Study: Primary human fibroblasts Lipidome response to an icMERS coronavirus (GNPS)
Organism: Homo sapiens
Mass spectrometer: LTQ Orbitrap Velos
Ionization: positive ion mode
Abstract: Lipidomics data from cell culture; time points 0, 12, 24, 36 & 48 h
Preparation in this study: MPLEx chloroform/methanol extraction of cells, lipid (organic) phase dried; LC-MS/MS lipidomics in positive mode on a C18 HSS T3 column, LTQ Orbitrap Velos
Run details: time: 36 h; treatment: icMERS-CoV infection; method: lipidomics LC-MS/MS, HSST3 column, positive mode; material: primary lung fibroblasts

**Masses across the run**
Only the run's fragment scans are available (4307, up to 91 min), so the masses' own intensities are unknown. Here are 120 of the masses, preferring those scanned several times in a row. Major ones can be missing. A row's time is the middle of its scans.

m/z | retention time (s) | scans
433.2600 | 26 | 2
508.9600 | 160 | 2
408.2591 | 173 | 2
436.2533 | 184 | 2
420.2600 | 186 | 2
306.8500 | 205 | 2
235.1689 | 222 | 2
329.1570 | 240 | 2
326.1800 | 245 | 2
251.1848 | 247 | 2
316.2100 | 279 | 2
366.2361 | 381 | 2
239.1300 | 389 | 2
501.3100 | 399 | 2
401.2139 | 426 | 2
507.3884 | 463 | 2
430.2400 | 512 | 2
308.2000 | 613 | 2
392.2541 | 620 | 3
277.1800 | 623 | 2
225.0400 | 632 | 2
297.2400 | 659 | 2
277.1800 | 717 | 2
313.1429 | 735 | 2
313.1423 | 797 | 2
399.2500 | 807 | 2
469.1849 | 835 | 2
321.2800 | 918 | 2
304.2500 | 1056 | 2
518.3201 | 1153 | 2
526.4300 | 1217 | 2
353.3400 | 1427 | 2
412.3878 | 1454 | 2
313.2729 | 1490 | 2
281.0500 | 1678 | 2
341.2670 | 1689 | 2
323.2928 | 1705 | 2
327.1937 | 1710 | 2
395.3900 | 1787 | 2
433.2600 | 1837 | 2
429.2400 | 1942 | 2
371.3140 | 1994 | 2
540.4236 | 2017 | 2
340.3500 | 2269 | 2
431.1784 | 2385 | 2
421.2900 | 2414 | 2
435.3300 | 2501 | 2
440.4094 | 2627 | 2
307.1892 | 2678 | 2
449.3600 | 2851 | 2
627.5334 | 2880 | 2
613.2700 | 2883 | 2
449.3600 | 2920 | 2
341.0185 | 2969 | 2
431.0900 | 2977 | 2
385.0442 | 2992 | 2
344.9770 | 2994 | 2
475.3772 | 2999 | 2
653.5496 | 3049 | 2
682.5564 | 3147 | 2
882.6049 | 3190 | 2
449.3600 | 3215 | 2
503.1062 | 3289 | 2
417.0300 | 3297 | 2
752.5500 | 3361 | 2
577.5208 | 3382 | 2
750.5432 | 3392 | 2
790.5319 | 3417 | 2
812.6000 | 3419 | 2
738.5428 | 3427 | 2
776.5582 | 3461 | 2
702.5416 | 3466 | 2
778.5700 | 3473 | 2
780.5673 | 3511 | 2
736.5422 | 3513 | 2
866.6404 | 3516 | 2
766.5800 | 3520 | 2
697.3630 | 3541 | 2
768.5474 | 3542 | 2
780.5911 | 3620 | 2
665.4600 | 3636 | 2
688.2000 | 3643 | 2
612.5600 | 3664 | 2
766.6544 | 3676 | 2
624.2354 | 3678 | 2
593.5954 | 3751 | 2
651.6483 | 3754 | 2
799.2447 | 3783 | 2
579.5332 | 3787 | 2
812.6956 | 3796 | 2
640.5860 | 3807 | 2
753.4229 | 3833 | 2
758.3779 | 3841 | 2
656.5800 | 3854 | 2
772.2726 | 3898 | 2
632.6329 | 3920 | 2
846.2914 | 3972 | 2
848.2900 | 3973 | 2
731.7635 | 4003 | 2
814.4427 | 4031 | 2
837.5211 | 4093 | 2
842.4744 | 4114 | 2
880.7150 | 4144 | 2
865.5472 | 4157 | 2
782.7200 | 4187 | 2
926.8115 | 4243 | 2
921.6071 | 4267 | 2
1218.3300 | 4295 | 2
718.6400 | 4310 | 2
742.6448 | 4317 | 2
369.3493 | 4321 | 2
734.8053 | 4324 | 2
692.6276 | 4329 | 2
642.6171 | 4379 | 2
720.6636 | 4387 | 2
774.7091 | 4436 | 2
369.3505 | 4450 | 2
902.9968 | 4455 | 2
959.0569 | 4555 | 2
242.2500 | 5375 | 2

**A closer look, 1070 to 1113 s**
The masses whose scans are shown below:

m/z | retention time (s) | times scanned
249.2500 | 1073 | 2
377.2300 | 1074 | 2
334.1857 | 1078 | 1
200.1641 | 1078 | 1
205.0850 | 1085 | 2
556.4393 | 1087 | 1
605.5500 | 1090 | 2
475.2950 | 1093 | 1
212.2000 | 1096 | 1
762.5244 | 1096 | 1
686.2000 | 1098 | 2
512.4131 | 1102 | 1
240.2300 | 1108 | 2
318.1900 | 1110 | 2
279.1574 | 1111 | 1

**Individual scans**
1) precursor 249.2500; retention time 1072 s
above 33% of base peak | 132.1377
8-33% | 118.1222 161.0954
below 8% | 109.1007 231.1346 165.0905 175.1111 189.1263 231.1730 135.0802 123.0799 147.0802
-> Formula: undetermined. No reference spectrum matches.

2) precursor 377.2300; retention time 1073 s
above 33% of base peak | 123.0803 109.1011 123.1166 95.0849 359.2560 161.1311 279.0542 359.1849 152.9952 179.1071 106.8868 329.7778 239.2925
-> Best ion formula, uncertain: C22H33O5+. The call may need more than this one scan. Confidence 0.77.
Assigned peaks:
179.1071 = C11H15O2+
161.1311 = C12H17+
123.1166 = C9H15+
123.0803 = C8H11O+
109.1011 = C8H13+
95.0849 = C7H11+

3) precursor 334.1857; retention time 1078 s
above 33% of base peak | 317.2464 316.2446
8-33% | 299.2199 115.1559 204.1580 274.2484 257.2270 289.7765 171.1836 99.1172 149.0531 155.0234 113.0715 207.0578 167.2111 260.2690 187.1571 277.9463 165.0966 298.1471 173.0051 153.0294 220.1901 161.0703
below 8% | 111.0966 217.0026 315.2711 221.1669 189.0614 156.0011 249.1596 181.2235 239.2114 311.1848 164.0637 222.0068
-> Small ions: 171.1836 C10H23N2+, 113.0715 C5H9N2O+, 99.1172 C7H15+. Formula: undetermined. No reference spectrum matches.

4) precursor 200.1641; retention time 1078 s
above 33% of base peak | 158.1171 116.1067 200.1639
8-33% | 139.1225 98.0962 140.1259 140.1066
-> C11H22NO2+; most likely C11H21NO2 as [M+H]+. No structure assigned. Confidence 0.74.
Assigned peaks:
200.1639 = C11H22NO2+ precursor
158.1171 = C8H16NO2+ (loss of C3H6)
140.1066 = C8H14NO+ (loss of C3H8O)
116.1067 = C6H14NO+ (loss of C5H8O)
98.0962 = C6H12N+

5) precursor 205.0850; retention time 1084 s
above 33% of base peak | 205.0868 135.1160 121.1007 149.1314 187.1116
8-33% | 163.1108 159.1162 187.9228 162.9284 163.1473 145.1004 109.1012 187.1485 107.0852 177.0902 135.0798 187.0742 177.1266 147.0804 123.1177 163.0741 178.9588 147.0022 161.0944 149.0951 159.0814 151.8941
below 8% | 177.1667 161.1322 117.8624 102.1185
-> The ion is C12H13O3+.

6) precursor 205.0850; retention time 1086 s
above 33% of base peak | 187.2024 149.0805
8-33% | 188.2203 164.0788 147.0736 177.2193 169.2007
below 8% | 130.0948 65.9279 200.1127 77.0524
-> The ion is C12H13O3+. A better scan would help confirm this. Some main peaks are unassigned, so the spectrum may be mixed.

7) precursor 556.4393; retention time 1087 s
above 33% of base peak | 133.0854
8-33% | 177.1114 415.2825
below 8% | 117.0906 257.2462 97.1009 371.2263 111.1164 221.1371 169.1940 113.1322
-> Likely Octaethylene glycol monododecyl ether, CCCCCCCCCCCCOCCOCCOCCOCCOCCOCCOCCOCCO or a close isomer (C28H58O9, [M+NH4]+). Confidence 0.71. Class: Organooxygen compounds.
Assigned peaks:
371.2263 = C16H35O9+
257.2462 = C16H33O2+
177.1114 = C8H17O4+
133.0854 = C6H13O3+
117.0906 = C6H13O2+
97.1009 = C7H13+

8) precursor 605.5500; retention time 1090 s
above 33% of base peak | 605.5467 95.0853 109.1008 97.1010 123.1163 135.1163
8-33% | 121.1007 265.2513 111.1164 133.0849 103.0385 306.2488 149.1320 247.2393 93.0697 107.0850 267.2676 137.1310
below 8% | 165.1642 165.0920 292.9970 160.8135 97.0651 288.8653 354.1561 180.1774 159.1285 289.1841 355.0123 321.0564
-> C39H73O4+; most likely C39H74O5 as [M+H-H2O]+. No structure assigned. Confidence 0.91.
Assigned peaks:
605.5467 = C39H73O4+ precursor
267.2676 = C18H35O+
265.2513 = C18H33O+
247.2393 = C18H31+
165.1642 = C12H21+
165.0920 = C10H13O2+
149.1320 = C11H17+
137.1310 = C10H17+
135.1163 = C10H15+
123.1163 = C9H15+
121.1007 = C9H13+
111.1164 = C8H15+
109.1008 = C8H13+
107.0850 = C8H11+
103.0385 = C4H7O3+
97.1010 = C7H13+
97.0651 = C6H9O+
95.0853 = C7H11+
93.0697 = C7H9+

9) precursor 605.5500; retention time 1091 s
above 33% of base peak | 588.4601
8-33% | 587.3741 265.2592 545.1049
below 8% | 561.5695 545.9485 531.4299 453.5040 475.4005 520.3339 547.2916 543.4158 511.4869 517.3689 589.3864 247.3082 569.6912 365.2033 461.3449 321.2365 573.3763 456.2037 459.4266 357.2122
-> The ion is C39H73O4+. A better scan would help confirm this. Some main peaks are unassigned, so the spectrum may be mixed.

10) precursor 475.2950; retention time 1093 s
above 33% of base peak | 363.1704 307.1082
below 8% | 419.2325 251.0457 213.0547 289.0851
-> C28H44O4P+; most likely C28H43O4P as [M+H]+. No structure assigned. Confidence 0.98.
Assigned peaks:
419.2325 = C24H36O4P+ (loss of C4H8)
363.1704 = C20H28O4P+
307.1082 = C16H20O4P+
251.0457 = C12H12O4P+
Candidates for C28H43O4P [M+H]+, with the chance of each:
bis(2,4-ditert-butylphenyl) hydrogen phosphate, CC(C)(C)c1ccc(OP(=O)(O)Oc2ccc(C(C)(C)C)cc2C(C)(C)C)c(C(C)(C)C)c1, p=0.55
something else, p=0.45

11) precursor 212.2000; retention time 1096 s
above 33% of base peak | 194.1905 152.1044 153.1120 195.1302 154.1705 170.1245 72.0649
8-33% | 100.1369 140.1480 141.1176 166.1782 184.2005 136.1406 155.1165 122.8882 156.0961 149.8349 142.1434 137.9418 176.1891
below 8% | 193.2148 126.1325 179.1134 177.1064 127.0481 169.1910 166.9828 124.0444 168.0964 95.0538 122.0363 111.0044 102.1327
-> Best ion formula, uncertain: C13H26NO+. Some main peaks are unassigned, so the spectrum may be mixed.

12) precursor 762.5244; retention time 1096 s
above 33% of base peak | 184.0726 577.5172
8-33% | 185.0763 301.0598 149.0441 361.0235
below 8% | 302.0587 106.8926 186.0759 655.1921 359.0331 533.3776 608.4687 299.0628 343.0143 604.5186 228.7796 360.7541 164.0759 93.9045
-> [M+H]+ of PS 34:1, C40H76NO10P (rule-based lipid annotation).
Assigned peaks:
577.5172 = C37H69O4+
301.0598 = C16H14O4P+
149.0441 = C5H9O5+

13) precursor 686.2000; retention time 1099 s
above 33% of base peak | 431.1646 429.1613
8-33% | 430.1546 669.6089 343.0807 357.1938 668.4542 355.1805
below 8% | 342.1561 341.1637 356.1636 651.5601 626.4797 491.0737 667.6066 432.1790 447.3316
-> Reads as siloxane background ion. A better scan would help confirm this. Confidence 0.93.

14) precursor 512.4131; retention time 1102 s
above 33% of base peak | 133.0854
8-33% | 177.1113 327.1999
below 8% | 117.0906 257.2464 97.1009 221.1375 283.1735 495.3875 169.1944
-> C26H58NO8+; most likely C26H54O8 as [M+NH4]+. No structure assigned. Confidence 0.93.
Assigned peaks:
327.1999 = C14H31O8+
257.2464 = C16H33O2+
177.1113 = C8H17O4+
133.0854 = C6H13O3+
117.0906 = C6H13O2+
Candidates for C26H54O8 [M+NH4]+, with the chance of each:
Dodecylheptaglycol, CCCCCCCCCCCCOCCOCCOCCOCCOCCOCCOCCO, p=0.38
CCCCCCCCCCC(C)OCCOCCOCCOCCOCCOCCOCCO (in silico), p=0.04
CCCCCCCC(CCCC)OCCOCCOCCOCCOCCOCCOCCO, p=0.04
something else, p=0.54

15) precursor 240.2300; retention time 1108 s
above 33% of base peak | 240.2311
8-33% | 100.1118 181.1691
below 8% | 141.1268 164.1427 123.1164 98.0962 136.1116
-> Best ion formula, uncertain: C15H30NO+. Confidence 0.64.
Assigned peaks:
240.2311 = C15H30NO+ precursor
141.1268 = C9H17O+ (loss of C6H13N)
123.1164 = C9H15+
100.1118 = C6H14N+

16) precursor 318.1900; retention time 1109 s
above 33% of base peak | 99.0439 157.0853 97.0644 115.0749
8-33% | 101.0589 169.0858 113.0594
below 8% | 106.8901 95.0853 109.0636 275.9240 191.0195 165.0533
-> C15H28NO6+; most likely C15H24O6 as [M+NH4]+. No structure assigned. Confidence 0.92.
Assigned peaks:
169.0858 = C9H13O3+
165.0533 = C9H9O3+
157.0853 = C8H13O3+
115.0749 = C6H11O2+
113.0594 = C6H9O2+
109.0636 = C7H9O+
101.0589 = C5H9O2+
99.0439 = C5H7O2+
97.0644 = C6H9O+
95.0853 = C7H11+

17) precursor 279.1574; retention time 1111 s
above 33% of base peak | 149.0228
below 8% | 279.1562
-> Tentatively Dibutyl phthalate, CCCCOC(=O)c1ccccc1C(=O)OCCCC or a related isomer (C16H22O4, [M+H]+). Confidence 0.51. Class: Benzene and substituted derivatives.
Assigned peaks:
279.1562 = C16H23O4+ precursor
149.0228 = C8H5O3+

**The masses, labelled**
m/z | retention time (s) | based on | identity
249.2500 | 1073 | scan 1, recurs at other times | not assigned (perhaps background, or a peak's tail)
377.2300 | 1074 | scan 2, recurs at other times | tentatively C22H33O5+ (perhaps background, or a peak's tail)
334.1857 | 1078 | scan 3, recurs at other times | not assigned (perhaps background, or a peak's tail)
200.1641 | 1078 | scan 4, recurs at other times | probably C11H21NO2 [M+H]+ (perhaps background, or a peak's tail)
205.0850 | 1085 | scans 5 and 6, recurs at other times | probably C12H13O3+ (perhaps background, or a peak's tail)
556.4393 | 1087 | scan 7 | likely Octaethylene glycol monododecyl ether or an isomer, C28H58O9 [M+NH4]+, usually a lab contaminant
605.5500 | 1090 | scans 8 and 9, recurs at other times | probably C39H74O5 [M+H-H2O]+ (perhaps background, or a peak's tail)
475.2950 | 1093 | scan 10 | probably C28H43O4P [M+H]+
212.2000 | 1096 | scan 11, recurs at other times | tentatively C13H26NO+ (the spectrum may be mixed) (perhaps background, or a peak's tail)
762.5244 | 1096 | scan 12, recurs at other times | PS 34:1, C40H76NO10P [M+H]+ (perhaps background, or a peak's tail)
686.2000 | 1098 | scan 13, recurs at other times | probably a siloxane background ion (perhaps background, or a peak's tail)
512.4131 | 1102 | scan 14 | probably C26H54O8 [M+NH4]+, in a PEG-type series, so probably a contaminant
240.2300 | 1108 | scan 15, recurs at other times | tentatively C15H30NO+ (perhaps background, or a peak's tail)
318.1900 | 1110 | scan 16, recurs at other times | probably C15H24O6 [M+NH4]+ (perhaps background, or a peak's tail)
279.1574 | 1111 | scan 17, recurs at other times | tentatively Dibutyl phthalate or an isomer, C16H22O4 [M+H]+, usually a lab contaminant (perhaps background, or a peak's tail)